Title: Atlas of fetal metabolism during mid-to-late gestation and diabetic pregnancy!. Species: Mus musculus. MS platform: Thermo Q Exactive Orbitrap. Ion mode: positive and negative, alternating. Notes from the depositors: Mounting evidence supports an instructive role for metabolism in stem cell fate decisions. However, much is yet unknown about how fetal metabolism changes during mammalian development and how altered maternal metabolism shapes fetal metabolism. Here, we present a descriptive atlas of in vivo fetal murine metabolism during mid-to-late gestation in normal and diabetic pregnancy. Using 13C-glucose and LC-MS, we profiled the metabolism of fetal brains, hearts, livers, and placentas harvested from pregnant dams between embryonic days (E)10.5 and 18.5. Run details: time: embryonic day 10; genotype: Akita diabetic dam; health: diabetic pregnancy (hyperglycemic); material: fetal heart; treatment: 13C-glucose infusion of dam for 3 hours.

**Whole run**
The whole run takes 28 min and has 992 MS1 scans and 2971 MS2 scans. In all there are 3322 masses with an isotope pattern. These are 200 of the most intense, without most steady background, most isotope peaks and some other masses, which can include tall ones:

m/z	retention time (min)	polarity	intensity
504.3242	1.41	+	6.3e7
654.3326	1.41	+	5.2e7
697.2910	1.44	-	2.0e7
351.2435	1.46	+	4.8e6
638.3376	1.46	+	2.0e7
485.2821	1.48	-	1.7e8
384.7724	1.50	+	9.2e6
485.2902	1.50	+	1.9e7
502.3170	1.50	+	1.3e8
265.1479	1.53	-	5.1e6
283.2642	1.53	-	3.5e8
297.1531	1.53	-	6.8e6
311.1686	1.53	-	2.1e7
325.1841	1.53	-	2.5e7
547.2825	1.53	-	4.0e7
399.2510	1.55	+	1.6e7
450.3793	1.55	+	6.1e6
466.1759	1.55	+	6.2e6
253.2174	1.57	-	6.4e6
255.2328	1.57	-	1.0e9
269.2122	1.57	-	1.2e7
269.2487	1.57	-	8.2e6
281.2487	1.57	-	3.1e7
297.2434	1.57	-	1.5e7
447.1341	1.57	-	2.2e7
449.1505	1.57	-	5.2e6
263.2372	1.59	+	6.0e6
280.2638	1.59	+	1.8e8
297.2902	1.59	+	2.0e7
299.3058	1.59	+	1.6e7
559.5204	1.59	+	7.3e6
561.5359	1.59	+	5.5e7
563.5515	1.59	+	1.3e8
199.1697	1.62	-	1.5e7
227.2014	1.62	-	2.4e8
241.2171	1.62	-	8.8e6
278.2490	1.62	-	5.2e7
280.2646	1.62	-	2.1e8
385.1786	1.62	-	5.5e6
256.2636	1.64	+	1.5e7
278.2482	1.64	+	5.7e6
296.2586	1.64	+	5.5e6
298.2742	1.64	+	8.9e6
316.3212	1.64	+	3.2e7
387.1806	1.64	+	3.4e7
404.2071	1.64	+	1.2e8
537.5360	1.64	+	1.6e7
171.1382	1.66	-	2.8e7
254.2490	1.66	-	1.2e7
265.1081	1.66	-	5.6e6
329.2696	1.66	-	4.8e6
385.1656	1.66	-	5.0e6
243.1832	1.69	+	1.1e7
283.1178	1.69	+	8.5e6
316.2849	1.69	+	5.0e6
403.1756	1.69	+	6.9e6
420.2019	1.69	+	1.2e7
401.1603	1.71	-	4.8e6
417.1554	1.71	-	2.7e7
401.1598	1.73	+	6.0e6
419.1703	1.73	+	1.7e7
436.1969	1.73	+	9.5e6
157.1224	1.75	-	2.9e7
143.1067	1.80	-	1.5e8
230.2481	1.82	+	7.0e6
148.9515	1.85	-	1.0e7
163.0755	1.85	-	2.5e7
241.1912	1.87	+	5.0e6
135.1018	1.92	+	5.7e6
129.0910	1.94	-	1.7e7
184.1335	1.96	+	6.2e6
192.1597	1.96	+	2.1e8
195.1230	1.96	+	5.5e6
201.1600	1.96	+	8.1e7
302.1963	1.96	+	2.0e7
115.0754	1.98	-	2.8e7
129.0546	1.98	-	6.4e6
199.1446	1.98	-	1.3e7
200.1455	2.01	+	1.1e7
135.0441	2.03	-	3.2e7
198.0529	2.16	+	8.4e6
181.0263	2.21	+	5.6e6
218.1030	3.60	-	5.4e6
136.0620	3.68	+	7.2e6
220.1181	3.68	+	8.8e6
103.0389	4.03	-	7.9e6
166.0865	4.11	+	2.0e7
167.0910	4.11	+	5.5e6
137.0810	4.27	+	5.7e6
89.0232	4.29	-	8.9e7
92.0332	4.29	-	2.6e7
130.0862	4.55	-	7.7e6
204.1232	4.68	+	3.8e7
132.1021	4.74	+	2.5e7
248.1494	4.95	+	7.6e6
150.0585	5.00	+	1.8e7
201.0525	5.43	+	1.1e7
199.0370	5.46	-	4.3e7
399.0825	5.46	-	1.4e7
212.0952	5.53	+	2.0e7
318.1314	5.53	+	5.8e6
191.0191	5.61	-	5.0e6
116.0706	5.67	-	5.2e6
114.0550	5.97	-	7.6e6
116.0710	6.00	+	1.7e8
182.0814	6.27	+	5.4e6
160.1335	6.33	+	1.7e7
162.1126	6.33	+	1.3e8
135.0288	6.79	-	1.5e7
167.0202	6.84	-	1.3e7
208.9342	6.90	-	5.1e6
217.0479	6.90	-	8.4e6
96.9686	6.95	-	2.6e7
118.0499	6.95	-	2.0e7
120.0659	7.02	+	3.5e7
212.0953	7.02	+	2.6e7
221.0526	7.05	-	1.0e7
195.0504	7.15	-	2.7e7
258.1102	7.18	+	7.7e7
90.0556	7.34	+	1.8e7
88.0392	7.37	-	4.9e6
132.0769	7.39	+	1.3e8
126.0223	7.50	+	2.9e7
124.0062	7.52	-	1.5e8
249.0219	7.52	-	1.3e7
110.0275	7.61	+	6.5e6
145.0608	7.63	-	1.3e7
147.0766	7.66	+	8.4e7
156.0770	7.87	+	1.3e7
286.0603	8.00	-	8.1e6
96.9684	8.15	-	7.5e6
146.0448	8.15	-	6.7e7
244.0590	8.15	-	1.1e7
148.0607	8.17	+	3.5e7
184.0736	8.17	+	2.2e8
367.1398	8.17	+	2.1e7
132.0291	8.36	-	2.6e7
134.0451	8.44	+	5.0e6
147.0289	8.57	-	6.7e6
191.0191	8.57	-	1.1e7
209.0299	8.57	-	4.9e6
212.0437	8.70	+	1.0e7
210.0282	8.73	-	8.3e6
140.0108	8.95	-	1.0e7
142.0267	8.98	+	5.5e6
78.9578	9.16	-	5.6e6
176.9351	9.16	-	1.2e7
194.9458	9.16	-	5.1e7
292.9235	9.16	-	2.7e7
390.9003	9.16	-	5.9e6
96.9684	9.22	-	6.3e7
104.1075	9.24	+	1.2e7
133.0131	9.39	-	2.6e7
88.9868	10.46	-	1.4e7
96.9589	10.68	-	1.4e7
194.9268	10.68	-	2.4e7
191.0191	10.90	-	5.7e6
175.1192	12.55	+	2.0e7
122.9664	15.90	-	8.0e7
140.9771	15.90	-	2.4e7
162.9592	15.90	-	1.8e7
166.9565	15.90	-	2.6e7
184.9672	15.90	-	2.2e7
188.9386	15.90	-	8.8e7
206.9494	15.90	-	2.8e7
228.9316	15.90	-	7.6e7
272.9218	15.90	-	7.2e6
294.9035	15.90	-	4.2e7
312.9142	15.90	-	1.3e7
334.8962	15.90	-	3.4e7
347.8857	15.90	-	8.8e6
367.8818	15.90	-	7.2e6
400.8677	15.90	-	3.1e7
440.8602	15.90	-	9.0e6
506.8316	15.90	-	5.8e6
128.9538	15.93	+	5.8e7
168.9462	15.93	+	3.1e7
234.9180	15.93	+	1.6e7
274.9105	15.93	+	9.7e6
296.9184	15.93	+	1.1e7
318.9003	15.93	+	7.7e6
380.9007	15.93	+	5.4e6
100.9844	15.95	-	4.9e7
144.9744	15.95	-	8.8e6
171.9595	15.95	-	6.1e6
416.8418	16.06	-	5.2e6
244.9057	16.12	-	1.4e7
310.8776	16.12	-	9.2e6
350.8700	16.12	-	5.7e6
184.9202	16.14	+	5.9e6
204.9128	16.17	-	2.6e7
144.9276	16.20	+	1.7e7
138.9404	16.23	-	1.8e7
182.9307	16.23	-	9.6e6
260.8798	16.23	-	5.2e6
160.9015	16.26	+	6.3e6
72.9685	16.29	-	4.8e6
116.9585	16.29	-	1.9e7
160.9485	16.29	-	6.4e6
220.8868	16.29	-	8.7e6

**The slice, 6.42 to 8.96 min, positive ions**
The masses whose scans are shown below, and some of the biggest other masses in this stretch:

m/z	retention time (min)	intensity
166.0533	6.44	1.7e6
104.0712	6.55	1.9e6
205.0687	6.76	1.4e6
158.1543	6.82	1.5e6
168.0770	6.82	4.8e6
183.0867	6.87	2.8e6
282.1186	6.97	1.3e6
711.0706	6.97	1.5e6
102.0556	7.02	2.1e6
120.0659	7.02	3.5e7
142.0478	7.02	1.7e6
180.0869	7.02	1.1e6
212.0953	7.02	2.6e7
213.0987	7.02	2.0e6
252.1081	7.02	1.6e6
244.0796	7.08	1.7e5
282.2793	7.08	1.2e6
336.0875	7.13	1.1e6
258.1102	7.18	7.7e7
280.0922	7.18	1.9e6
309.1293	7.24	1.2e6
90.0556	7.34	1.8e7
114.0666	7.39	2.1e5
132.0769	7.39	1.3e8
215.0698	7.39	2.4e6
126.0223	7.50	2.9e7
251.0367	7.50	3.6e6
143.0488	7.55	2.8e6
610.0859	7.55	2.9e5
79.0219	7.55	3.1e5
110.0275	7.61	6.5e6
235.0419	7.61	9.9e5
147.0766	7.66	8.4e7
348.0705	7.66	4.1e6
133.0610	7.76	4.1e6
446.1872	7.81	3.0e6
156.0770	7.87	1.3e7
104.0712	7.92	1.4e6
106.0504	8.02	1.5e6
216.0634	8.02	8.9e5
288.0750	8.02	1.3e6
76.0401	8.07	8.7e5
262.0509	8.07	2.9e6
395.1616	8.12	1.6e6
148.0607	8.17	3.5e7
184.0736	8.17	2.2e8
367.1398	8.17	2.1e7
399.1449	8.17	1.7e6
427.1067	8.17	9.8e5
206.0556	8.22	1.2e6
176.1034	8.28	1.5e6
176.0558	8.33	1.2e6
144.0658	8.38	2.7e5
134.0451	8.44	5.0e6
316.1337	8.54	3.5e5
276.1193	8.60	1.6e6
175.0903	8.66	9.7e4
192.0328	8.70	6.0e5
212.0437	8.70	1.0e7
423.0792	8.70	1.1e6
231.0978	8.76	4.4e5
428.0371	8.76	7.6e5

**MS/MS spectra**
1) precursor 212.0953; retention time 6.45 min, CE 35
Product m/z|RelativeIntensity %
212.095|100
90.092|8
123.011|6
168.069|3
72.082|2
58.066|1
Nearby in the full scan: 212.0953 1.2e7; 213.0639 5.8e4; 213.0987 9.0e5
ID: The ion is C7H18NO4S+. Class: Organic sulfonic acids and derivatives.

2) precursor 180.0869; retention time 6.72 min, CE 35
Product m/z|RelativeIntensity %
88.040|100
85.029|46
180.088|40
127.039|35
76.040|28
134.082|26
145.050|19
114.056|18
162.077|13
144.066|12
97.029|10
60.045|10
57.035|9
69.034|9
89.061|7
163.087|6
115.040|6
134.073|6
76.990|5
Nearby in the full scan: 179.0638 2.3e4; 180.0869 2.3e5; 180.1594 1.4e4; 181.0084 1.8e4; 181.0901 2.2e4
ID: Ion C6H14NO5+, likely [M+H]+ of C6H13NO5; structure open.
Ranked candidates for C6H13NO5 [M+H]+:
2-(2,3,4-trihydroxybutylamino)acetic acid, O=C(O)CNCC(O)C(O)CO (42%)
Tricine, O=C(O)CNC(CO)(CO)CO (22%)
2-amino-3-(2,3-dihydroxypropoxy)propanoic acid, NC(COCC(O)CO)C(=O)O (5%)
not listed (31%)

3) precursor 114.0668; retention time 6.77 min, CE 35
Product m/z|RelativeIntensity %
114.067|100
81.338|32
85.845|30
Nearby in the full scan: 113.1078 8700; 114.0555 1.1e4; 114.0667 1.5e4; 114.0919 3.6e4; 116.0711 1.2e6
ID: Best ion formula, uncertain: C4H8N3O+. This ion alone may not settle the call. The spectrum may be mixed.

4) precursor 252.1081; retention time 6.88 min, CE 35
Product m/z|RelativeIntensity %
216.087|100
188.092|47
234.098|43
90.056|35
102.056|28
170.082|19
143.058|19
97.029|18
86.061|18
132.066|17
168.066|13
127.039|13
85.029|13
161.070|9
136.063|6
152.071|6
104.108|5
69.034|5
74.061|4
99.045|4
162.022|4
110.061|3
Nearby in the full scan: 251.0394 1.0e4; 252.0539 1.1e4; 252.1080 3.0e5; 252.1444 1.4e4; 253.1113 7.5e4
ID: Ion C9H18NO7+, likely [M+H]+ of C9H17NO7; structure open. Class: Carboxylic acids and derivatives.
Ranked candidates for C9H17NO7 [M+H]+:
N-(1-Deoxy-1-fructosyl)alanine, CC(NCC1(O)OC(CO)C(O)C1O)C(=O)O (17%)
N-(1-deoxy-fructopyranos-1-yl)-alanine betaine, CC(NCC1(O)OCC(O)C(O)C1O)C(=O)O (11%)
CC(NCC(=O)C(O)C(O)C(O)CO)C(=O)O (6%)
CC(NC(C=O)C(O)C(O)C(O)CO)C(=O)O (4%)
CC(NC1(CO)OCC(O)C(O)C1O)C(=O)O (4%)
not listed (58%)

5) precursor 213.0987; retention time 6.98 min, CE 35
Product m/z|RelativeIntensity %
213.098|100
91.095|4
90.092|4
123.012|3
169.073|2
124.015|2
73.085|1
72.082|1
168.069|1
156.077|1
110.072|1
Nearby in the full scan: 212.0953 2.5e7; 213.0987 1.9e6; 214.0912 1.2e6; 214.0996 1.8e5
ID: The ion is C7H18NO4S+. What was isolated is the M+1 isotope of that ion.

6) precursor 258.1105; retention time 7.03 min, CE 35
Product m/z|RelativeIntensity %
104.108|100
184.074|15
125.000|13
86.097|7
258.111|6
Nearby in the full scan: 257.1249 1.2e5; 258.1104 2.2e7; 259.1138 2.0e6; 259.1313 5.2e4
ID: Level 2: Glycero-3-phosphocholine | C8H20NO6P | [M+H]+ | C[N+](C)(C)CCOP(=O)([O-])OCC(O)CO

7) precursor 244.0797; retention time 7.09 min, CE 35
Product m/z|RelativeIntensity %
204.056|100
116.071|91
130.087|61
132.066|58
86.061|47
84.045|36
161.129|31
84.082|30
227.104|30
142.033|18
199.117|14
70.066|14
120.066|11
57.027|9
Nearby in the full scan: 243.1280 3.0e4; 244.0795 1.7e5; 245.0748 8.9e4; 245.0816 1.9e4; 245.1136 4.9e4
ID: Best ion formula, uncertain: C8H15NNaO6+. The call may need more than this one scan.
Ranked candidates for C8H15NO6 [M+Na]+:
CN(C=O)C1C(O)OC(CO)C(O)C1O (17%)
N-acetylglucosamine, CC(=O)NC1C(O)OC(CO)C(O)C1O (6%)
N-Acetyl-D-Mannosamine, CC(=O)NC(C=O)C(O)C(O)C(O)CO (3%)
not listed (74%)

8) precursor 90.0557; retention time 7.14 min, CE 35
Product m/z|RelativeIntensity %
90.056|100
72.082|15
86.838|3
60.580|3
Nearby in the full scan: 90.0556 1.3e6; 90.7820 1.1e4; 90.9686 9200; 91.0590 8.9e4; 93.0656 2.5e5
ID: The ion is C3H8NO2+. This scan alone may not settle the call.

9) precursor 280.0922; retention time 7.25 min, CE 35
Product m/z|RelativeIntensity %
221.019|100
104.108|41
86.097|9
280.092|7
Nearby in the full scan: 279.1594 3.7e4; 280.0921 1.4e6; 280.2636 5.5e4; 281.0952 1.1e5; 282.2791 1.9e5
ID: This mass peaks at the same time as that of scan 6, and the two masses fit one molecule, C8H20NO6P, as [M+H]+ there and [M+Na]+ here. Best structure, with high confidence: Glycero-3-phosphocholine, C[N+](C)(C)CCOP(=O)([O-])OCC(O)CO (C8H20NO6P, [M+Na]+). Class: Glycerophospholipids.
Ranked candidates for C8H20NO6P [M+Na]+:
Glycero-3-phosphocholine, C[N+](C)(C)CCOP(=O)([O-])OCC(O)CO (98%)
not listed (2%)

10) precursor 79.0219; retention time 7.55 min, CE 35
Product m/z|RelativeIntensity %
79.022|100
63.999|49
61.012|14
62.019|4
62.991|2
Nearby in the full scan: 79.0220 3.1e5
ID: Mass differences fit H2O to 61.012. [M+H]+ of C2H6OS; probably Dimethyl sulfoxide, C[S+](C)[O-] or a near isomer.
Ranked candidates for C2H6OS [M+H]+:
Dimethyl sulfoxide, C[S+](C)[O-] (45%)
not listed (55%)

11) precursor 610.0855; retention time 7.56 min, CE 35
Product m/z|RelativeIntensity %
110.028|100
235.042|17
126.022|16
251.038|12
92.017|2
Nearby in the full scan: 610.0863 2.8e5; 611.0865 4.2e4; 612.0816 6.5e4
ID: Formula candidates: C17H30N3O15P2S+, score 0.30.

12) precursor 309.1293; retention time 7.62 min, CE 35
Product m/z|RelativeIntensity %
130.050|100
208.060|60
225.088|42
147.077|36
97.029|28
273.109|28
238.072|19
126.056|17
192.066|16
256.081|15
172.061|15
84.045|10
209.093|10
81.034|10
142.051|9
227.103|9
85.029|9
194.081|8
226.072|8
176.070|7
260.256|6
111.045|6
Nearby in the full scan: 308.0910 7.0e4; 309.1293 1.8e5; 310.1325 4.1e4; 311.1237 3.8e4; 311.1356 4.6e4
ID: Ion C11H21N2O8+, likely [M+H]+ of C11H20N2O8; structure open. Class: Carboxylic acids and derivatives.
Ranked candidates for C11H20N2O8 [M+H]+:
NC(=O)CCC(NCC(=O)C(O)C(O)C(O)CO)C(=O)O (45%)
NC(=O)CCC(NC(C=O)C(O)C(O)C(O)CO)C(=O)O (in silico) (3%)
not listed (52%)

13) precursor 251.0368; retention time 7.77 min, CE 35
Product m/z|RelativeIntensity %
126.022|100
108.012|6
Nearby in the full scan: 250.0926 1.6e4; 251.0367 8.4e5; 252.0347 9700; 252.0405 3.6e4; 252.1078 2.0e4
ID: The ion is C4H15N2O6S2+.

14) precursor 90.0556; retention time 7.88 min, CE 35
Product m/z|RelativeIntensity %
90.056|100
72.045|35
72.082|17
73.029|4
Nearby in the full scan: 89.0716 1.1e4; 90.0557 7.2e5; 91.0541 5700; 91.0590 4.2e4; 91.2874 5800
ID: Ion C3H8NO2+, likely [M+H]+ of C3H7NO2; structure open.
Ranked candidates for C3H7NO2 [M+H]+:
beta-Alanine, NCCC(=O)O (22%)
Alanine, CC(N)C(=O)O (11%)
Lactamide, CC(O)C(N)=O (8%)
2-amino-3-methyloxiran-2-ol, CC1OC1(N)O (5%)
not listed (54%)

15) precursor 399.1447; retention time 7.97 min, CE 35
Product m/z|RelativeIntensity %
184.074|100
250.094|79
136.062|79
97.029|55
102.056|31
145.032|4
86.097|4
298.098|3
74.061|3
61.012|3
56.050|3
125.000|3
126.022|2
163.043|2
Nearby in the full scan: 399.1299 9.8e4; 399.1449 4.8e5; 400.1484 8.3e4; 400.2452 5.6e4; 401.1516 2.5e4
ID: Best formula C15H22N6O5S as [M+H]+; not identified further.

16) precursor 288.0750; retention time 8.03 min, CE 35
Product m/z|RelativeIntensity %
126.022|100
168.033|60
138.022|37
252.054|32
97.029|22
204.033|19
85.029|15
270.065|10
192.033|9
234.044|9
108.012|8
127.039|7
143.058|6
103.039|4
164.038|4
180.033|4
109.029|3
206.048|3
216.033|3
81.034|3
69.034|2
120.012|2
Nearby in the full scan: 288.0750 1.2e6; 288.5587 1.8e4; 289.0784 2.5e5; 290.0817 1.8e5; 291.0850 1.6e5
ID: Level 3: related to the [M+H]+ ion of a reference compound, O=S(=O)(O)CCNCC(O)C(O)C(O)CO, with +CO (+27.9949 Da). That gives C8H17NO8S ([M+H]+). Treat the relationship as a lead only.

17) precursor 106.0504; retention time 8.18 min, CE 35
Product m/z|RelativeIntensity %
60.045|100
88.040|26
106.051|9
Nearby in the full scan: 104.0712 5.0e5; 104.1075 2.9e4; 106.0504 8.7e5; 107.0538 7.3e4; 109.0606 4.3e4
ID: Mass differences fit H2O to 88.040, CH2O2 to 60.045. Likely SERINE, NC(CO)C(=O)O (C3H7NO3, [M+H]+).
Ranked candidates for C3H7NO3 [M+H]+:
SERINE, NC(CO)C(=O)O (82%)
not listed (18%)

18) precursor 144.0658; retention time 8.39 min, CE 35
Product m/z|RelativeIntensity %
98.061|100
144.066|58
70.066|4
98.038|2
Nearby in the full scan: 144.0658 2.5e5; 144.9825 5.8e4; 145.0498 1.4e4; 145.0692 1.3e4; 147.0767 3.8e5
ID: Mass differences fit CH2O2 to 98.061. The ion is C6H10NO3+. Class: Carboxylic acids and derivatives.

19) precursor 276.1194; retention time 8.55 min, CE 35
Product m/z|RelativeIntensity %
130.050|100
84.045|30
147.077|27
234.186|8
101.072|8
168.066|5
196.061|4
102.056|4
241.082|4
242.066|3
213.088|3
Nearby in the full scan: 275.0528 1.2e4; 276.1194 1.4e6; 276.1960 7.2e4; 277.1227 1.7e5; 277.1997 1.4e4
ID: Level 2: gamma-Glutamylglutamine | C10H17N3O6 | [M+H]+ | N=C(O)CCC(N=C(O)CCC(N)C(=O)O)C(=O)O Ambiguous: Glu-Gln (NC(=O)CCC(NC(=O)C(N)CCC(=O)O)C(=O)O) fits too.

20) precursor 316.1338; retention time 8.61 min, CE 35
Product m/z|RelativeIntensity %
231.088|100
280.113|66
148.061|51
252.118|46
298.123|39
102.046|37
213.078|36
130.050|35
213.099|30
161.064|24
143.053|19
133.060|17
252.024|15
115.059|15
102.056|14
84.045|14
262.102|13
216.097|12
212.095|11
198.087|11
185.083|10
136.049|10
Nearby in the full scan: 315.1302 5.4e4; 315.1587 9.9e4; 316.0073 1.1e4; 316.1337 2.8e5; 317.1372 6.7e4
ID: Mass differences fit H2O to 298.123, 2 H2O to 280.113, 3 H2O to 262.102, CH2O2 + H2O to 252.118. By mass alone: 130.050 C5H8NO3+, 102.056 C4H8NO2+, 84.045 C4H6NO+.

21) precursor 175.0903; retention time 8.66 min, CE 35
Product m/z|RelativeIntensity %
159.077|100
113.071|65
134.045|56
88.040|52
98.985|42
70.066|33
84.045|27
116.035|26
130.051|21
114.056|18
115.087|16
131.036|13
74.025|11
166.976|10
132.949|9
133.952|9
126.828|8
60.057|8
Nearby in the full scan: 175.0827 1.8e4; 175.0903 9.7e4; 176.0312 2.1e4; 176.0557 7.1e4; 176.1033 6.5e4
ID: By mass alone: 115.087 C5H11N2O+, 113.071 C5H9N2O+, 84.045 C4H6NO+, 70.066 C4H8N+. Often a marker: 84.045 (glutamate or glutamine fragment), 70.066 (proline immonium); isomers are possible.

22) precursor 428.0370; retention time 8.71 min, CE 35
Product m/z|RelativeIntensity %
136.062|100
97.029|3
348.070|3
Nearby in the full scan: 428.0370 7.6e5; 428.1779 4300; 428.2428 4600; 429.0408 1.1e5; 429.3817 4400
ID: Tentatively Adenosine 5'-diphosphate, Nc1ncnc2c1ncn2C1OC(COP(=O)(O)OP(=O)(O)O)C(O)C1O (C10H15N5O10P2, [M+H]+). Class: Purine nucleotides.
Ranked candidates for C10H15N5O10P2 [M+H]+:
Adenosine 5'-diphosphate, Nc1ncnc2c1ncn2C1OC(COP(=O)(O)OP(=O)(O)O)C(O)C1O (69%)
Adenosine 3',5'-diphosphate, Nc1ncnc2c1ncn2C1OC(COP(=O)(O)O)C(OP(=O)(O)O)C1O (5%)
not listed (26%)

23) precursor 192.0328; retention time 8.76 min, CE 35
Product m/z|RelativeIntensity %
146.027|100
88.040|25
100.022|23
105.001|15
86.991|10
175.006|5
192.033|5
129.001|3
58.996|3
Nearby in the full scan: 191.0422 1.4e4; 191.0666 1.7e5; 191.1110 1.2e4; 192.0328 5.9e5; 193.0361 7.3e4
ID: Mass differences fit CH2O2 to 146.027. Tentatively 2-methyl-1,3-thiazolidine-2,4-dicarboxylic acid, CC1(C(=O)O)NC(C(=O)O)CS1 (C6H9NO4S, [M+H]+). Class: Carboxylic acids and derivatives.
Ranked candidates for C6H9NO4S [M+H]+:
2-methyl-1,3-thiazolidine-2,4-dicarboxylic acid, CC1(C(=O)O)NC(C(=O)O)CS1 (50%)
2-(carboxymethyl)-1,3-thiazolidine-4-carboxylic acid, O=C(O)CC1NC(C(=O)O)CS1 (8%)
2-methyl-1,3-thiazolidine-2,5-dicarboxylic acid, CC1(C(=O)O)NCC(C(=O)O)S1 (5%)
thiomorpholine-3,5-dicarboxylic acid, O=C(O)C1CSCC(C(=O)O)N1 (4%)
not listed (33%)

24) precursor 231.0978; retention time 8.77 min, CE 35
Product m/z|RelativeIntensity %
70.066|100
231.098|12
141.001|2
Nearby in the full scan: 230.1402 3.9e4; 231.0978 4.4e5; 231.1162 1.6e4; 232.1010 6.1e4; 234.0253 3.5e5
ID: Tentatively H-Pro-Asp-OH, O=C(O)CC(NC(=O)C1CCCN1)C(=O)O or a related isomer (C9H14N2O5, [M+H]+).

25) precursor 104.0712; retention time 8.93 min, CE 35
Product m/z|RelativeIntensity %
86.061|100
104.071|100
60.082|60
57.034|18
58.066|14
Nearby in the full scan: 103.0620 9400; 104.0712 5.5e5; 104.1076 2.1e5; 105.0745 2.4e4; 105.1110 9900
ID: Mass differences fit H2O to 86.061, CO2 to 60.082, CH2O2 to 58.066. Likely 3-aminoisobutanoic acid, CC(CN)C(=O)O (C4H9NO2, [M+H]+). Class: Carboxylic acids and derivatives.
Ranked candidates for C4H9NO2 [M+H]+:
3-aminoisobutanoic acid, CC(CN)C(=O)O (73%)
not listed (27%)

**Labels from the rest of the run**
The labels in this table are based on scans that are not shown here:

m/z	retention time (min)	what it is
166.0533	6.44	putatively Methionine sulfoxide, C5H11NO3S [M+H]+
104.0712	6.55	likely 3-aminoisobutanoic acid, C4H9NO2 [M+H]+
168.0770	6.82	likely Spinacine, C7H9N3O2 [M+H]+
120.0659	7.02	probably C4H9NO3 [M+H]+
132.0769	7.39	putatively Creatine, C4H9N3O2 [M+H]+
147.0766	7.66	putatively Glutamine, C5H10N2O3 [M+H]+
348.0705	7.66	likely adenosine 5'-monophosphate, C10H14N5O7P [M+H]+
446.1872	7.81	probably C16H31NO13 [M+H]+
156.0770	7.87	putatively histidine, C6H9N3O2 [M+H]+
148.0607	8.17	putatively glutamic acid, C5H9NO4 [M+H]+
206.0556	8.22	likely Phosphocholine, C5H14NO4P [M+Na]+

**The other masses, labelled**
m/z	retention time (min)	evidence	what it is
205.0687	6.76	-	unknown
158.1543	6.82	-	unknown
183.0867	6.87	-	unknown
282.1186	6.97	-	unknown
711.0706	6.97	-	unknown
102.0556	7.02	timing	probably an in-source fragment of the molecule that gives 252.1081 (C9H17NO7)
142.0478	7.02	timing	probably [M+Na]+ of the molecule that gives 120.0659 (C4H9NO3)
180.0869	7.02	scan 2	probably C6H13NO5 [M+H]+
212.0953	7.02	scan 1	C7H18NO4S+
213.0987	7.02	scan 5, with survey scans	probably an isotope peak of 212.0953
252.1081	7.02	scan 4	probably C9H17NO7 [M+H]+
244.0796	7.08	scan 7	tentatively C8H15NNaO6+
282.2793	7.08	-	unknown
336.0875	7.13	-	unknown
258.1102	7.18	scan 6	putatively Glycero-3-phosphocholine, C8H20NO6P [M+H]+
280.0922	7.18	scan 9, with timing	probably [M+Na]+ of the molecule that gives 258.1102 (putatively Glycero-3-phosphocholine)
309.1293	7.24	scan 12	probably C11H20N2O8 [M+H]+
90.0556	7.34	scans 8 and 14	probably C3H7NO2 [M+H]+
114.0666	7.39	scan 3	tentatively C4H8N3O+ (the spectrum may be mixed)
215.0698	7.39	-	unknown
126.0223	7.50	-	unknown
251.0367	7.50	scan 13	C4H15N2O6S2+
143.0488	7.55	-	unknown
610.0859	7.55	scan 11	unknown
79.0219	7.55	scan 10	likely Dimethyl sulfoxide or an isomer, C2H6OS [M+H]+, usually a lab contaminant
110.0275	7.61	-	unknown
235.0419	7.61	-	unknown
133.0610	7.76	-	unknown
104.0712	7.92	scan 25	likely 3-aminoisobutanoic acid, C4H9NO2 [M+H]+
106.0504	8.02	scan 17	likely SERINE, C3H7NO3 [M+H]+
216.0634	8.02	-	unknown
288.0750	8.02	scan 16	probably C8H17NO8S [M+H]+
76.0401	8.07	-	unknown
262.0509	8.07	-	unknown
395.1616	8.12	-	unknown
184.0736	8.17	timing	probably [M+H]+ of the molecule that gives 206.0556 (likely Phosphocholine)
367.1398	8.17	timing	probably [2M+H]+ of the molecule that gives 206.0556 (likely Phosphocholine)
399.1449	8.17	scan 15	probably C15H22N6O5S [M+H]+
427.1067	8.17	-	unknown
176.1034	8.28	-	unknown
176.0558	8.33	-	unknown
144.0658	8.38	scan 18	C6H10NO3+
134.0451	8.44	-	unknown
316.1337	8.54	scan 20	unknown
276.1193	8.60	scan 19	putatively gamma-Glutamylglutamine or an isomer, C10H17N3O6 [M+H]+
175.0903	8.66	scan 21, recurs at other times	unknown (perhaps background, or a peak's tail)
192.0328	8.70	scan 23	tentatively 2-methyl-1,3-thiazolidine-2,4-dicarboxylic acid, C6H9NO4S [M+H]+
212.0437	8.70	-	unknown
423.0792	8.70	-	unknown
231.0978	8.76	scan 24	tentatively H-Pro-Asp-OH or an isomer, C9H14N2O5 [M+H]+
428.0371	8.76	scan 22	tentatively Adenosine 5'-diphosphate, C10H15N5O10P2 [M+H]+

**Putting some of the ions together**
- At 7.02 min, 2 masses probably come from one molecule, C9H17NO7: 252.1081 [M+H]+ and 102.0556 fragment.
- At 7.02 min, 2 masses probably come from one molecule, C4H9NO3: 120.0659 [M+H]+ and 142.0478 [M+Na]+.
- At 7.18 min, 2 masses probably come from one molecule, putatively Glycero-3-phosphocholine (C8H20NO6P): 258.1102 [M+H]+ and 280.0922 [M+Na]+.
- At 8.22 min, 3 masses probably come from one molecule, likely Phosphocholine (C5H14NO4P): 206.0556 [M+Na]+, 184.0736 [M+H]+ and 367.1398 [2M+H]+.